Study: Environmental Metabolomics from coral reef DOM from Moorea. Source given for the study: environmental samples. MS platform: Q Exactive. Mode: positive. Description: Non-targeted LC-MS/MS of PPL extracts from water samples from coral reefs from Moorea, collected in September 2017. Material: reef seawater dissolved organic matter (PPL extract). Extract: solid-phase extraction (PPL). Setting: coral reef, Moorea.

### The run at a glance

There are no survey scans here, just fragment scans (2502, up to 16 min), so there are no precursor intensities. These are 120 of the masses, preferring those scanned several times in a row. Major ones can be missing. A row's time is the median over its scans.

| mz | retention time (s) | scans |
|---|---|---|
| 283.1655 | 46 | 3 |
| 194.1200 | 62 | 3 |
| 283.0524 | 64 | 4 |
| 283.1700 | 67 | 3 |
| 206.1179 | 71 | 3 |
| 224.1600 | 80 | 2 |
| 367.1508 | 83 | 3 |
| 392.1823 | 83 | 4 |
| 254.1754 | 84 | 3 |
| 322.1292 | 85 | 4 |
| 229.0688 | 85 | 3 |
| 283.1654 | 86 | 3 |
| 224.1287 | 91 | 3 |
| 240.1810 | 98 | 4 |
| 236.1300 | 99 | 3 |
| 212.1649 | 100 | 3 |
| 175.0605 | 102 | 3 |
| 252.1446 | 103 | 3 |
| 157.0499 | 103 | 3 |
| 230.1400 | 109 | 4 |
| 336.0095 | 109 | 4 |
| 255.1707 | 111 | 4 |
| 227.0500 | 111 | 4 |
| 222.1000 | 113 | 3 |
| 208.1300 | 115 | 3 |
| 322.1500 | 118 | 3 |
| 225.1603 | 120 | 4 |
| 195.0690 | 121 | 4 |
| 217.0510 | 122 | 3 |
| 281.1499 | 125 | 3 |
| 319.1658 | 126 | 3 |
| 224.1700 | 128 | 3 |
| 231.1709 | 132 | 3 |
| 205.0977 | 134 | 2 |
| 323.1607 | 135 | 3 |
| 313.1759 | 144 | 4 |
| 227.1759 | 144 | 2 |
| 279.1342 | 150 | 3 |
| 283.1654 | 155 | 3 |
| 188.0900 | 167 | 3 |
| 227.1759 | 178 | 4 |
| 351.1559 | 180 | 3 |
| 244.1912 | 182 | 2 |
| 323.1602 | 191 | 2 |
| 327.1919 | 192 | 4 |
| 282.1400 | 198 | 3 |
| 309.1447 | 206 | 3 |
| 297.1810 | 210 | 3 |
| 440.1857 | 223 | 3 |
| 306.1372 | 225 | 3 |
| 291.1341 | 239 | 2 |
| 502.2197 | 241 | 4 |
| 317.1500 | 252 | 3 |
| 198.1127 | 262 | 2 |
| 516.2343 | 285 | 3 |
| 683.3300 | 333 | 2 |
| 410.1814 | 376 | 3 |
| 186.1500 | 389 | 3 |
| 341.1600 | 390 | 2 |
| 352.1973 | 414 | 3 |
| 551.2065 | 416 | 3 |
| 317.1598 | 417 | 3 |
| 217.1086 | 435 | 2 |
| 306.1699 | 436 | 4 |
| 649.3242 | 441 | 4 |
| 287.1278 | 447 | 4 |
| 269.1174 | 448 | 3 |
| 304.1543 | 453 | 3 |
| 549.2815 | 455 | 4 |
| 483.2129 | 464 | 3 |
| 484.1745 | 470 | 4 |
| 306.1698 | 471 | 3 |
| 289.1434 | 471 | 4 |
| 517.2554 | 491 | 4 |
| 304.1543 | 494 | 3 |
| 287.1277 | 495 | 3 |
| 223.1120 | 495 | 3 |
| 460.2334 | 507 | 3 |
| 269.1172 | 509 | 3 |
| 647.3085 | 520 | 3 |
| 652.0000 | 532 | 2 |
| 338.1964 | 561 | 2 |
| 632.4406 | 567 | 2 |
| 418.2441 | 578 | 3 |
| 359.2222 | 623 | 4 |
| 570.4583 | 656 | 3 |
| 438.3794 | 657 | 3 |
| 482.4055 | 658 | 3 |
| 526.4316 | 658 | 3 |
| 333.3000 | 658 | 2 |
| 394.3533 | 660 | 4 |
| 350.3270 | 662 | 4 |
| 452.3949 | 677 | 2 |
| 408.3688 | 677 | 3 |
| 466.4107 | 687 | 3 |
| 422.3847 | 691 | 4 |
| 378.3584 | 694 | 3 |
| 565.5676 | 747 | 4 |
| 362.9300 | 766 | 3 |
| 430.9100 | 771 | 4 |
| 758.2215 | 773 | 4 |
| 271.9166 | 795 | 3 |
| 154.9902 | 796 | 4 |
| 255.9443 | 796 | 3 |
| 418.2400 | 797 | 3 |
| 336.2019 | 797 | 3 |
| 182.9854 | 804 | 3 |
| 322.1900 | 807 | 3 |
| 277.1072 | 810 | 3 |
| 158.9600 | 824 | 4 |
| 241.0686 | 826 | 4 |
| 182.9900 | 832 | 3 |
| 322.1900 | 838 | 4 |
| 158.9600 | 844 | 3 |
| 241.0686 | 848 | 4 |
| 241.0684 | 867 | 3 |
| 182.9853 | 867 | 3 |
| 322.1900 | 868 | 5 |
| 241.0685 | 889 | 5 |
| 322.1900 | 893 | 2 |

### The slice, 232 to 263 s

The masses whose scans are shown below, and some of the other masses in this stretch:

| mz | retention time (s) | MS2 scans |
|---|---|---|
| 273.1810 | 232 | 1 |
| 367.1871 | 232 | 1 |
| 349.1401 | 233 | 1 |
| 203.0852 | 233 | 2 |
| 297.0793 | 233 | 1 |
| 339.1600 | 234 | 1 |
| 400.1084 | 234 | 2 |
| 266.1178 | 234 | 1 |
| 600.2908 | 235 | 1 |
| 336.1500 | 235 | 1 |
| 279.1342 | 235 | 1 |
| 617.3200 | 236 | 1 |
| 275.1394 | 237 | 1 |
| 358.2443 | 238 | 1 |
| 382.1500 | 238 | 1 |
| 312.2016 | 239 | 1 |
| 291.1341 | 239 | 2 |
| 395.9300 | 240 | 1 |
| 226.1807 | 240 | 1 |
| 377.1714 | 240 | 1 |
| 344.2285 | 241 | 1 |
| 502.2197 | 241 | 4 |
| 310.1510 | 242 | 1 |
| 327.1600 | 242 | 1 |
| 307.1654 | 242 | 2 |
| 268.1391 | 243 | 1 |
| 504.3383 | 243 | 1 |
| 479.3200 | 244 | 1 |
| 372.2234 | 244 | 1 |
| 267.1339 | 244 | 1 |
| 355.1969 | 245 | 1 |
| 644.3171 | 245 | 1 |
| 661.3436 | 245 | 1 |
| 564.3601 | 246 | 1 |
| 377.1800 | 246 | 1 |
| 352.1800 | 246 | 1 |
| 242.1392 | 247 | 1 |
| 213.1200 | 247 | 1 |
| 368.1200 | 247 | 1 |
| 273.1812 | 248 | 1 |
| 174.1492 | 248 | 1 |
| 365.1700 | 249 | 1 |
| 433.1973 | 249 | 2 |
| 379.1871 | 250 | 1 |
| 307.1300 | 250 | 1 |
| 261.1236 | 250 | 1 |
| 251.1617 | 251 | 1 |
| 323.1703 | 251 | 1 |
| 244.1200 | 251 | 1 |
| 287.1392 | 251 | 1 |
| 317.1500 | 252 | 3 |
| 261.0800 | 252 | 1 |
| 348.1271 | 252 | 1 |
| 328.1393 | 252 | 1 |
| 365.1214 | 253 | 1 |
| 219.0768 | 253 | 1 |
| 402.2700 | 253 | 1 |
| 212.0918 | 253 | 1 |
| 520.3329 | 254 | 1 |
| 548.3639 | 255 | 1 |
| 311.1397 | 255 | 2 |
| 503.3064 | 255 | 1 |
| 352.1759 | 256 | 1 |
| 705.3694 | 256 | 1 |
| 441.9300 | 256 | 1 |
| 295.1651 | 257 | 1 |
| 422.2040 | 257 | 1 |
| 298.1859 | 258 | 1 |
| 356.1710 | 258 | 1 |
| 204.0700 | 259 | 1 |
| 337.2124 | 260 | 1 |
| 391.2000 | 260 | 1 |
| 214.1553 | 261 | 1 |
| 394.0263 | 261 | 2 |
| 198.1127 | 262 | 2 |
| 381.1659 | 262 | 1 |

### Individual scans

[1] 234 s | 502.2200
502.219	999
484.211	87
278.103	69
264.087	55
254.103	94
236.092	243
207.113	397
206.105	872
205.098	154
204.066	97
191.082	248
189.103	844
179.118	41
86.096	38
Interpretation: Formula candidates: C25H32N3O8+, score 0.11.

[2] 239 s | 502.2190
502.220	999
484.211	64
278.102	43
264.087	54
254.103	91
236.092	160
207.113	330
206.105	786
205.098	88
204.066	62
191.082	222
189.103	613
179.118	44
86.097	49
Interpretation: Formula candidates: C25H32N3O8+, score 0.55. Top candidate: [M+H]+ of C25H31N3O8. Assuming C25H32N3O8+: peaks explained: 278.102 C14H16NO5+, 264.087 C13H14NO5+, 254.103 C12H16NO5+, 236.092 C12H14NO4+, 207.113 C11H15N2O2+, 205.098 C11H13N2O2+, 204.066 C11H10NO3+, 191.082 C10H11N2O2+, 189.103 C11H13N2O+, 179.118 C10H15N2O+, 86.097 C5H12N+.

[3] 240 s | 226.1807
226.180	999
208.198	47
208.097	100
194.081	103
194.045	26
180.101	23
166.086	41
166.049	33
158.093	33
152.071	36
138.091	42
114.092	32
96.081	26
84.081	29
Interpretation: Ion formula probably C13H24NO2+. This spectrum alone may not be enough to confirm it.

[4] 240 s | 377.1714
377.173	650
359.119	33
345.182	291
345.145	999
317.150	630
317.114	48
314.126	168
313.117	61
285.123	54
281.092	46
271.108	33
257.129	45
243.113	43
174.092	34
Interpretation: C19H25N2O6+; most likely C19H24N2O6 as [M+H]+. No structure assigned. Confidence 0.94.
Assigned peaks: 243.113 C14H15N2O2+ | 257.129 C15H17N2O2+ | 281.092 C16H13N2O3+ | 285.123 C16H17N2O3+ (loss of C3H8O3) | 314.126 C17H18N2O4+• | 317.114 C16H17N2O5+ (loss of C3H8O) | 317.150 C17H21N2O4+ (loss of C2H4O2) | 345.145 C18H21N2O5+ (loss of CH4O) | 377.173 precursor

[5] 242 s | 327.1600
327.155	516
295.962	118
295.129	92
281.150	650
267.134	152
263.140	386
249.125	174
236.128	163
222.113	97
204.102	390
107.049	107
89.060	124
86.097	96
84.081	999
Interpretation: Low-mass fragments fit 107.049 C7H7O+, 89.060 C4H9O2+, 86.097 C5H12N+, 84.081 C5H10N+. Commonly read as 84.081 (lysine or pipecolate immonium), though other structures fit.

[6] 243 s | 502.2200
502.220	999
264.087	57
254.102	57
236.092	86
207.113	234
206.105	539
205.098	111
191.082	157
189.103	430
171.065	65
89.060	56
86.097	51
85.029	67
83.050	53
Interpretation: Low-mass fragments fit 171.065 C8H11O4+, 89.060 C4H9O2+, 86.097 C5H12N+, 85.029 C4H5O2+, 83.050 C5H7O+. Formula candidates: C25H32N3O8+, score 0.09.

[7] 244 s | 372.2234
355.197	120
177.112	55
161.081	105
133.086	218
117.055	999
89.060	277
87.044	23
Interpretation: [M+NH4]+ of C15H30O9, probably COC(=O)COCCOCCOCCOCCOCCOCCO. Confidence 0.73. Likely class: Carboxylic acids and derivatives.
Assigned peaks: 89.060 C4H9O2+ (piece *CCOCCO) | 117.055 C5H9O3+ | 133.086 C6H13O3+ (piece *CCOCCOCCO) | 161.081 C7H13O4+ | 177.112 C8H17O4+ (piece *CCOCCOCCOCCO) | 355.197 C15H31O9+ (loss of NH3)
Chance of each structure for C15H30O9 [M+NH4]+: 0.73 COC(=O)COCCOCCOCCOCCOCCOCCO | 0.05 O=C(O)CCOCCOCCOCCOCCOCCOCCO | 0.22 none of these

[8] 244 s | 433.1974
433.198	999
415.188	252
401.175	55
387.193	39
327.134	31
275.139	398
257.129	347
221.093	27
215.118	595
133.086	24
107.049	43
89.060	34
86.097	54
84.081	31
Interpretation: C22H29N2O7+; most likely C22H28N2O7 as [M+H]+. No structure assigned. Confidence 0.86.
Assigned peaks: 84.081 C5H10N+ | 86.097 C5H12N+ | 89.060 C4H9O2+ | 107.049 C7H7O+ | 133.086 C6H13O3+ | 215.118 C13H15N2O+ | 221.093 C11H13N2O3+ | 257.129 C15H17N2O2+ | 275.139 C15H19N2O3+ | 327.134 C18H19N2O4+ | 387.193 C21H27N2O5+ (loss of CH2O2) | 415.188 C22H27N2O6+ (loss of H2O) | 433.198 precursor

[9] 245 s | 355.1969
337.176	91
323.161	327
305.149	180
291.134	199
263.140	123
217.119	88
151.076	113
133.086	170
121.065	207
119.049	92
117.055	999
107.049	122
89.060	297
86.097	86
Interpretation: Appears at about the same time as scan 7, and together they fit one molecule, C15H30O9, as [M+NH4]+ there and [M+H]+ here. [M+H]+ of C15H30O9; a weak lead is COC(=O)COCCOCCOCCOCCOCCOCCO or something close to it. Confidence 0.50. Likely class: Carboxylic acids and derivatives. A better scan would help confirm this.
Assigned peaks: 89.060 C4H9O2+ | 107.049 C7H7O+ | 117.055 C5H9O3+ | 119.049 C8H7O+ | 121.065 C8H9O+ | 133.086 C6H13O3+ | 151.076 C9H11O2+
Chance of each structure for C15H30O9 [M+H]+: 0.24 COC(=O)COCCOCCOCCOCCOCCOCCO | 0.76 none of these

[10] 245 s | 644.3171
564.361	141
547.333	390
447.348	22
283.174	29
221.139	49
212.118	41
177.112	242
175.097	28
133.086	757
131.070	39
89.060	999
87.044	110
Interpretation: Tentatively O=S(=O)(O)OCCOCCOCCOCCOCCOCCOCCOCCOCCOCCOCCOCCO (C24H50O16S, [M+NH4]+). Confidence 0.64.
Assigned peaks: 87.044 C4H7O2+ | 89.060 C4H9O2+ | 133.086 C6H13O3+ | 177.112 C8H17O4+ | 221.139 C10H21O5+ | 547.333 C24H51O13+ (loss of H3NO3S)
Chance of each structure for C24H50O16S [M+NH4]+: 0.64 O=S(=O)(O)OCCOCCOCCOCCOCCOCCOCCOCCOCCOCCOCCOCCO | 0.36 none of these

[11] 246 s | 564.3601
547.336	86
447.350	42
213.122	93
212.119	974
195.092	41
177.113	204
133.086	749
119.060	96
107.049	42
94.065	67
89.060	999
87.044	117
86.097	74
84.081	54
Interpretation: [M+NH4]+ of C24H50O13, probably dodecaethylene glycol, OCCOCCOCCOCCOCCOCCOCCOCCOCCOCCOCCOCCO. Confidence 0.90. Likely class: Organooxygen compounds.
Assigned peaks: 87.044 C4H7O2+ | 89.060 C4H9O2+ (piece *CCOCCO) | 107.049 C7H7O+ | 133.086 C6H13O3+ (piece *CCOCCOCCO) | 177.113 C8H17O4+ (piece *CCOCCOCCOCCO)
Chance of each structure for C24H50O13 [M+NH4]+: 0.90 dodecaethylene glycol, OCCOCCOCCOCCOCCOCCOCCOCCOCCOCCOCCOCCO | 0.10 none of these

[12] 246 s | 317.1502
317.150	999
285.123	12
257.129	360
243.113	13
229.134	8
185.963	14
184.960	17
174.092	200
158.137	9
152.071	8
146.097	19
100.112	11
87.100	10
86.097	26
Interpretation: Composition C17H21N2O4+; not identified further. Confidence 0.99.
Assigned peaks: 86.097 C5H12N+ | 146.097 C10H12N+ | 174.092 C11H12NO+ | 257.129 C15H17N2O2+ (loss of C2H4O2) | 317.150 precursor

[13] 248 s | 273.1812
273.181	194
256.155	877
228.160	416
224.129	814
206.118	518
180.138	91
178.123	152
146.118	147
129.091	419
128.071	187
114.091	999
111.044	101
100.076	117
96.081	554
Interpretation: C13H25N2O4+; most likely C13H24N2O4 as [M+H]+. No structure assigned. Confidence 0.97. Likely class: Fatty Acyls.
Assigned peaks: 96.081 C6H10N+ | 100.076 C5H10NO+ | 111.044 C6H7O2+ | 114.091 C6H12NO+ | 128.071 C6H10NO2+ | 129.091 C7H13O2+ | 146.118 C7H16NO2+ | 178.123 C11H16NO+ | 180.138 C11H18NO+ (loss of C2H7NO3) | 206.118 C12H16NO2+ | 224.129 C12H18NO3+ | 228.160 C12H22NO3+ (loss of CH3NO) | 256.155 C13H22NO4+ (loss of NH3) | 273.181 precursor
Chance of each structure for C13H24N2O4 [M+H]+: 0.19 COC(=O)CCCCCNC(=O)CCCCC(N)=O (in silico) | 0.81 none of these

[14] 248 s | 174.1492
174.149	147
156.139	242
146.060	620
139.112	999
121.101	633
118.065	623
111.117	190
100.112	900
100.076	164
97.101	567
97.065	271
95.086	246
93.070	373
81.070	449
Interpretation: C9H20NO2+; most likely C9H19NO2 as [M+H]+. No structure assigned. Confidence 0.88. Likely class: Fatty Acyls.
Assigned peaks: 81.070 C6H9+ | 93.070 C7H9+ | 95.086 C7H11+ | 97.065 C6H9O+ | 97.101 C7H13+ (loss of C2H7NO2) | 100.076 C5H10NO+ (loss of C4H10O) | 100.112 C6H14N+ (loss of C3H6O2) | 111.117 C8H15+ (loss of CH5NO2) | 121.101 C9H13+ (loss of 2 H2O + NH3) | 139.112 C9H15O+ (loss of H2O + NH3) | 156.139 C9H18NO+ (loss of H2O) | 174.149 precursor

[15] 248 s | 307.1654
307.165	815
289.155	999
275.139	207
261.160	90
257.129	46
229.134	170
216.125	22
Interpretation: C16H23N2O4+; most likely C16H22N2O4 as [M+H]+. No structure assigned. Confidence 0.92.
Assigned peaks: 229.134 C14H17N2O+ (loss of C2H6O3) | 257.129 C15H17N2O2+ | 261.160 C15H21N2O2+ (loss of CH2O2) | 275.139 C15H19N2O3+ (loss of CH4O) | 289.155 C16H21N2O3+ (loss of H2O) | 307.165 precursor

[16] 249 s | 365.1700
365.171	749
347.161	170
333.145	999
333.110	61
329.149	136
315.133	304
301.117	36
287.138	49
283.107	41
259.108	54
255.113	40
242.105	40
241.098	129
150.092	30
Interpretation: Composition C18H25N2O6+; not identified further. Confidence 0.91.
Assigned peaks: 255.113 C15H15N2O2+ | 259.108 C14H15N2O3+ | 283.107 C16H15N2O3+ | 315.133 C17H19N2O4+ | 329.149 C18H21N2O4+ (loss of 2 H2O) | 333.145 C17H21N2O5+ (loss of CH4O) | 347.161 C18H23N2O5+ (loss of H2O) | 365.171 precursor

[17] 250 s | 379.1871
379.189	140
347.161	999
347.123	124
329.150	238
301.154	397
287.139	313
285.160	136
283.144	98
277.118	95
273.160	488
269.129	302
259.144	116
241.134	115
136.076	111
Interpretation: Losses from the precursor: CH4O to 347.161. Formula candidates: C19H27N2O6+, score 0.81. Top candidate: [M+H]+ of C19H26N2O6. Assuming C19H27N2O6+: fragments: 347.161 C18H23N2O5+, 329.150 C18H21N2O4+, 301.154 C17H21N2O3+, 287.139 C16H19N2O3+, 285.160 C17H21N2O2+, 283.144 C17H19N2O2+, 277.118 C14H17N2O4+, 273.160 C16H21N2O2+, 269.129 C16H17N2O2+, 259.144 C15H19N2O2+, 241.134 C15H17N2O+, 136.076 C8H10NO+.

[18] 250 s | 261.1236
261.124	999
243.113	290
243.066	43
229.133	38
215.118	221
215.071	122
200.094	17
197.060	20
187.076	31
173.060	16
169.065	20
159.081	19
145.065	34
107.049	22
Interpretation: C14H17N2O3+; most likely C14H16N2O3 as [M+H]+. No structure assigned. Confidence 0.91.
Assigned peaks: 107.049 C7H7O+ | 145.065 C10H9O+ | 159.081 C11H11O+ | 169.065 C12H9O+ (loss of C2H8N2O2) | 173.060 C11H9O2+ (loss of C3H8N2O) | 187.076 C12H11O2+ (loss of C2H6N2O) | 197.060 C13H9O2+ | 215.071 C13H11O3+ (loss of CH6N2) | 215.118 C13H15N2O+ (loss of CH2O2) | 243.113 C14H15N2O2+ (loss of H2O) | 261.124 precursor

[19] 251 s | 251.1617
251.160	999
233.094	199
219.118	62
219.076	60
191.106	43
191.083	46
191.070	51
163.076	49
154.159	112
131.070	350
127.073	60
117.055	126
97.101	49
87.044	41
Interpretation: Low-mass fragments fit 131.070 C6H11O3+, 117.055 C5H9O3+, 97.101 C7H13+, 87.044 C4H7O2+.

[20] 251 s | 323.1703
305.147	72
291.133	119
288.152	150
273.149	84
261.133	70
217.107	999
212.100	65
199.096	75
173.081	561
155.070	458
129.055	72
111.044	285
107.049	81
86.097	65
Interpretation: Composition C14H27O8+; not identified further. Confidence 1.00.
Assigned peaks: 107.049 C7H7O+ | 111.044 C6H7O2+ | 129.055 C6H9O3+ | 155.070 C8H11O3+ | 173.081 C8H13O4+ | 217.107 C10H17O5+ | 261.133 C12H21O6+ (loss of C2H6O2)

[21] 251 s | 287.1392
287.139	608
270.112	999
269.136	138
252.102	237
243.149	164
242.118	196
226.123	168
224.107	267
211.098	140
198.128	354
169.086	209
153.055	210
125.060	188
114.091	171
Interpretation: Composition C16H19N2O3+; not identified further. Confidence 1.00.
Assigned peaks: 114.091 C6H12NO+ | 125.060 C7H9O2+ | 153.055 C8H9O3+ | 169.086 C9H13O3+ | 198.128 C14H16N+ (loss of C2H3NO3) | 224.107 C15H14NO+ (loss of CH5NO2) | 226.123 C15H16NO+ (loss of CH3NO2) | 242.118 C15H16NO2+ (loss of CH3NO) | 243.149 C15H19N2O+ (loss of CO2) | 252.102 C16H14NO2+ (loss of H2O + NH3) | 270.112 C16H16NO3+ (loss of NH3) | 287.139 precursor

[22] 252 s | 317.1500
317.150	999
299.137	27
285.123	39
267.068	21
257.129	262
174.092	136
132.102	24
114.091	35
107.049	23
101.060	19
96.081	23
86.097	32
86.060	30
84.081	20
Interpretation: Composition C17H21N2O4+; not identified further. Confidence 0.94.
Assigned peaks: 84.081 C5H10N+ | 86.060 C4H8NO+ | 86.097 C5H12N+ | 96.081 C6H10N+ | 101.060 C5H9O2+ | 107.049 C7H7O+ | 114.091 C6H12NO+ | 132.102 C6H14NO2+ | 174.092 C11H12NO+ | 257.129 C15H17N2O2+ (loss of C2H4O2) | 285.123 C16H17N2O3+ (loss of CH4O) | 317.150 precursor

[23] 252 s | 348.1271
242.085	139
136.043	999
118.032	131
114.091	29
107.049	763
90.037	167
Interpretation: Formula candidates: C18H22NO4S+, score 0.79. Top candidate: [M+H]+ of C18H21NO4S. Assuming C18H22NO4S+: fragment formulas: 242.085 C11H16NO3S+, 136.043 C4H10NO2S+, 118.032 C4H8NOS+, 107.049 C7H7O+, 90.037 C3H8NS+.

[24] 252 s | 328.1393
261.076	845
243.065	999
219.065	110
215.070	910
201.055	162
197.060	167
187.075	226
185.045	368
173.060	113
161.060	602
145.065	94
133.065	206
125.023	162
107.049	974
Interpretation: C15H22NO7+; most likely C15H18O7 as [M+NH4]+. No structure assigned. Confidence 1.00.
Assigned peaks: 107.049 C7H7O+ | 125.023 C6H5O3+ | 133.065 C9H9O+ | 145.065 C10H9O+ | 161.060 C10H9O2+ | 173.060 C11H9O2+ | 185.045 C8H9O5+ | 187.075 C12H11O2+ | 197.060 C13H9O2+ | 201.055 C12H9O3+ | 215.070 C13H11O3+ | 219.065 C12H11O4+ | 243.065 C14H11O4+ | 261.076 C14H13O5+

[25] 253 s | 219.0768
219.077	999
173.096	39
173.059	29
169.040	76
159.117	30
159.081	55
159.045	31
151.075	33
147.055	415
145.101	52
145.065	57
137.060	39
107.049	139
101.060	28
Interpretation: Ion formula probably C11H11N2O3+. Confidence 0.81.
Assigned peaks: 107.049 C7H7O+ | 137.060 C8H9O2+ (loss of C3H2N2O) | 145.065 C10H9O+ (loss of CH2N2O2) | 147.055 C8H7N2O+ (loss of C3H4O2) | 151.075 C9H11O2+ (loss of C2N2O) | 159.045 C10H7O2+ (loss of CH4N2O) | 219.077 precursor

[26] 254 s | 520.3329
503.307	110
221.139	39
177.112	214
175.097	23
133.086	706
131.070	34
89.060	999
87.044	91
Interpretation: Neutral formula C22H46O12 ([M+NH4]+); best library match undecaethylene glycol, SMILES OCCOCCOCCOCCOCCOCCOCCOCCOCCOCCOCCO. (Organooxygen compounds).
Assigned peaks: 87.044 C4H7O2+ | 89.060 C4H9O2+ (piece *CCOCCO) | 131.070 C6H11O3+ | 133.086 C6H13O3+ (piece *CCOCCOCCO) | 175.097 C8H15O4+ | 177.112 C8H17O4+ (piece *CCOCCOCCOCCO) | 221.139 C10H21O5+ (piece *CCOCCOCCOCCOCCO) | 503.307 C22H47O12+ (loss of NH3)

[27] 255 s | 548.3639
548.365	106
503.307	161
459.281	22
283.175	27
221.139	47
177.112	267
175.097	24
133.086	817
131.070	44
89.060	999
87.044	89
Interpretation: C24H54NO12+; most likely C24H50O12 as [M+NH4]+. No structure assigned. Confidence 0.95. Likely class: Organooxygen compounds.
Assigned peaks: 87.044 C4H7O2+ | 89.060 C4H9O2+ | 131.070 C6H11O3+ | 133.086 C6H13O3+ | 177.112 C8H17O4+ | 221.139 C10H21O5+ | 503.307 C22H47O12+ (loss of C2H7N) | 548.365 precursor
Chance of each structure for C24H50O12 [M+NH4]+: 0.13 CCOCCOCCOCCOCCOCCOCCOCCOCCOCCOCCOCCO (in silico) | 0.87 none of these

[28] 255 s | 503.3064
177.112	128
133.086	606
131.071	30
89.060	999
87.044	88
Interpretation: Appears at about the same time as scan 26, and together they fit one molecule, C22H46O12, as [M+NH4]+ there and [M+H]+ here. undecaethylene glycol, C22H46O12, [M+H]+, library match (level 2). SMILES OCCOCCOCCOCCOCCOCCOCCOCCOCCOCCOCCO. Belongs to Organooxygen compounds.
Assigned peaks: 87.044 C4H7O2+ | 89.060 C4H9O2+ (piece *CCOCCO) | 131.071 C6H11O3+ | 133.086 C6H13O3+ (piece *CCOCCOCCO) | 177.112 C8H17O4+ (piece *CCOCCOCCOCCO)

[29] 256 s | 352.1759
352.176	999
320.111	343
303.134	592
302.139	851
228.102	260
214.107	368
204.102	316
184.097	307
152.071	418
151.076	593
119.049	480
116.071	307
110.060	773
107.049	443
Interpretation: Ion formula probably C18H26NO6+. Confidence 0.85.
Assigned peaks: 107.049 C7H7O+ | 110.060 C6H8NO+ | 116.071 C5H10NO2+ | 119.049 C8H7O+ | 151.076 C9H11O2+ | 152.071 C8H10NO2+ | 184.097 C9H14NO3+ | 204.102 C12H14NO2+ | 214.107 C10H16NO4+ | 302.139 C17H20NO4+ | 352.176 precursor
Chance of each structure for C18H25NO6 [M+H]+: 0.24 Senecionine N-oxide, CC=C1CC(C)C(C)(O)C(=O)OCC2=CC[N+]3([O-])CCC(OC1=O)C23 | 0.09 CC(=O)NC1C(OCc2ccccc2)OC2COC(C)(C)OC2C1O | 0.67 none of these

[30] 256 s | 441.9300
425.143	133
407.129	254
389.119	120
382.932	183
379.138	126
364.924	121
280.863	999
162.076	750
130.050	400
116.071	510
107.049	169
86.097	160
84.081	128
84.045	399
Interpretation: Low-mass fragments fit 162.076 C6H12NO4+, 130.050 C5H8NO3+, 116.071 C5H10NO2+, 107.049 C7H7O+, 86.097 C5H12N+, 84.081 C5H10N+, 84.045 C4H6NO+. Commonly read as 86.097 (leucine or isoleucine immonium), 84.045 (glutamate or glutamine fragment), though other structures fit.

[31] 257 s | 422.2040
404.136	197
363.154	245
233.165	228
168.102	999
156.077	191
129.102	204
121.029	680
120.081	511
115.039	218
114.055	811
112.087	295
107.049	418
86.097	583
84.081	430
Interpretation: Low-mass fragments fit 168.102 C9H14NO2+, 156.077 C6H10N3O2+, 129.102 C6H13N2O+, 120.081 C8H10N+, 115.039 C5H7O3+, 114.055 C5H8NO2+, 112.087 C5H10N3+, 107.049 C7H7O+, 86.097 C5H12N+, 84.081 C5H10N+. Commonly read as 120.081 (phenylalanine immonium), 86.097 (leucine or isoleucine immonium), 84.081 (lysine or pipecolate immonium), though other structures fit. Formula candidates: C19H28N5O6+, score 0.18.

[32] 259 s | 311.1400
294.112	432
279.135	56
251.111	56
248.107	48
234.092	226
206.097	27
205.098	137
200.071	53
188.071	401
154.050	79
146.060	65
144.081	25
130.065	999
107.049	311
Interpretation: [M+H]+ of C18H18N2O3; a weak lead is O=C(O)C(Cc1c[nH]c2ccccc12)NCc1ccc(O)cc1 or something close to it. Confidence 0.52.
Assigned peaks: 107.049 C7H7O+ | 130.065 C9H8N+ | 146.060 C9H8NO+ | 154.050 C7H8NO3+ | 188.071 C11H10NO2+ | 200.071 C12H10NO2+ | 205.098 C11H13N2O2+ | 234.092 C16H12NO+ (loss of C2H7NO2) | 248.107 C17H14NO+ (loss of CH5NO2) | 294.112 C18H16NO3+ (loss of NH3)
Chance of each structure for C18H18N2O3 [M+H]+: 0.31 O=C(O)C(Cc1c[nH]c2ccccc12)NCc1ccc(O)cc1 | 0.69 none of these

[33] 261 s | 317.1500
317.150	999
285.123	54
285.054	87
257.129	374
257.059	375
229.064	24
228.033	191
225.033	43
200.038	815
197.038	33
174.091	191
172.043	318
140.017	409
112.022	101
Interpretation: Ion formula probably C17H21N2O4+. A better scan would help confirm this.

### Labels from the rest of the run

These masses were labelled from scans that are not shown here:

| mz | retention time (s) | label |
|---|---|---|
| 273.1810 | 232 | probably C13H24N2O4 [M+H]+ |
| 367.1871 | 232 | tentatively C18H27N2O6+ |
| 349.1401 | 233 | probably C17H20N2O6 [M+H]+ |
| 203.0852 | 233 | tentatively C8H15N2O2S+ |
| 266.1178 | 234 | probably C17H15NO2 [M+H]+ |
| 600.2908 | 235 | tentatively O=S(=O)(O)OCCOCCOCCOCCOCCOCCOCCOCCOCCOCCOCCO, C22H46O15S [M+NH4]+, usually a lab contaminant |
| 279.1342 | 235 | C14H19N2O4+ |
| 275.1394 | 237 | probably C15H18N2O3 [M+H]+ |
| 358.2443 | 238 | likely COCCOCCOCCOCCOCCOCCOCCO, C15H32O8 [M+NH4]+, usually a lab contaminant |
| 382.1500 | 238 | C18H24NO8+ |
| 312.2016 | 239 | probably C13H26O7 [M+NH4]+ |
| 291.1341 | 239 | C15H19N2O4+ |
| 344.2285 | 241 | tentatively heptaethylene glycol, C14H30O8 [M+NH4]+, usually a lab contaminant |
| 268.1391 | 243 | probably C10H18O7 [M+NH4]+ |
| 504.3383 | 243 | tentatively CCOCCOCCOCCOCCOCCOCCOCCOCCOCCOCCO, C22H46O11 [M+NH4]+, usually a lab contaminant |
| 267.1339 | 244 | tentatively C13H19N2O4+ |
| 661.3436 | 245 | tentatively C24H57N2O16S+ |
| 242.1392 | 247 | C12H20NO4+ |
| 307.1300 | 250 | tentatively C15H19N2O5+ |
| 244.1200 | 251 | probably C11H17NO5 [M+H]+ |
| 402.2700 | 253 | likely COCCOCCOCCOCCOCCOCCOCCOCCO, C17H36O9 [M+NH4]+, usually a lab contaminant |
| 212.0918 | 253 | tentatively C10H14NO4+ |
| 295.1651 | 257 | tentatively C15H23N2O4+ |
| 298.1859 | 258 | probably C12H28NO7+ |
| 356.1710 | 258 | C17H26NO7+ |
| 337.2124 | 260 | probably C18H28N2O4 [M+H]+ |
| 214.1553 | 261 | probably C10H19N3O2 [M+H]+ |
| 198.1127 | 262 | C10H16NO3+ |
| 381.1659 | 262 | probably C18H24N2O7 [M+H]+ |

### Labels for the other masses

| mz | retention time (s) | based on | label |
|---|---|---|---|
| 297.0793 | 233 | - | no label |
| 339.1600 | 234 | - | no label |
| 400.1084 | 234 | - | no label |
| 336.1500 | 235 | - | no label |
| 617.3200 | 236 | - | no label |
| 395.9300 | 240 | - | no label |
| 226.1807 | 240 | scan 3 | tentatively C13H24NO2+ |
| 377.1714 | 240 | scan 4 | probably C19H24N2O6 [M+H]+ |
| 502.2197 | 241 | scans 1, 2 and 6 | no label |
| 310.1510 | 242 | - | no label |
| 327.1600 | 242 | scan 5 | no label |
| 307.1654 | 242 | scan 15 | probably C16H22N2O4 [M+H]+ |
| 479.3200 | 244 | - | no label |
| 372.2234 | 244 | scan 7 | likely COC(=O)COCCOCCOCCOCCOCCOCCO, C15H30O9 [M+NH4]+, usually a lab contaminant |
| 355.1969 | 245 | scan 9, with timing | probably [M+H]+ of the molecule that gives 372.2234 (likely COC(=O)COCCOCCOCCOCCOCCOCCO), usually a lab contaminant |
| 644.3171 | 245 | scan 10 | tentatively O=S(=O)(O)OCCOCCOCCOCCOCCOCCOCCOCCOCCOCCOCCOCCO, C24H50O16S [M+NH4]+, usually a lab contaminant |
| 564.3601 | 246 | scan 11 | likely dodecaethylene glycol, C24H50O13 [M+NH4]+, usually a lab contaminant |
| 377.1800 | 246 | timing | probably [M+Na]+ of the molecule that gives 372.2234 (likely COC(=O)COCCOCCOCCOCCOCCOCCO), usually a lab contaminant |
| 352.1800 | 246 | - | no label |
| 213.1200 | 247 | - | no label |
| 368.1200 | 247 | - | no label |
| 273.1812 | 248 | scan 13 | probably C13H24N2O4 [M+H]+ |
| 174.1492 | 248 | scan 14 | probably C9H19NO2 [M+H]+ |
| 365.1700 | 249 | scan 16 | C18H25N2O6+ |
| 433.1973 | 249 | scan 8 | probably C22H28N2O7 [M+H]+ |
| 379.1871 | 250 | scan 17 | no label |
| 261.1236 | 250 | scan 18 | probably C14H16N2O3 [M+H]+ |
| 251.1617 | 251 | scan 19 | no label |
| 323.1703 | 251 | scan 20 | C14H27O8+ |
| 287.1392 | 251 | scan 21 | C16H19N2O3+ |
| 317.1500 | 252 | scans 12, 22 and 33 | C17H21N2O4+ |
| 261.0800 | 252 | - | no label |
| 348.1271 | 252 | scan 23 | no label |
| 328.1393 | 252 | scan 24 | probably C15H18O7 [M+NH4]+ |
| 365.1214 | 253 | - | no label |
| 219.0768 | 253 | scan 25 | tentatively C11H11N2O3+ |
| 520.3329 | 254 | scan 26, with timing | probably [M+NH4]+ of the molecule that gives 503.3064 (putatively undecaethylene glycol), usually a lab contaminant |
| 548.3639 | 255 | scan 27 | probably C24H50O12 [M+NH4]+ |
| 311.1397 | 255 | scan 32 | tentatively O=C(O)C(Cc1c[nH]c2ccccc12)NCc1ccc(O)cc1 or an isomer, C18H18N2O3 [M+H]+ |
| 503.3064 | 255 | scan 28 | putatively undecaethylene glycol, C22H46O12 [M+H]+, usually a lab contaminant |
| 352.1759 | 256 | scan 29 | tentatively C18H26NO6+ |
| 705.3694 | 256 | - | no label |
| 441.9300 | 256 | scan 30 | no label |
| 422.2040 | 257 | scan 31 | no label |
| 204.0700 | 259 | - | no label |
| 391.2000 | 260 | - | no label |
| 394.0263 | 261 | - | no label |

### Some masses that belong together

- At 244 s, 3 masses probably come from one molecule, likely COC(=O)COCCOCCOCCOCCOCCOCCO (C15H30O9), usually a lab contaminant: 372.2234 [M+NH4]+, 355.1969 [M+H]+ and 377.1800 [M+Na]+.
- At 255 s, 2 masses probably come from one molecule, putatively undecaethylene glycol (C22H46O12), usually a lab contaminant: 503.3064 [M+H]+ and 520.3329 [M+NH4]+.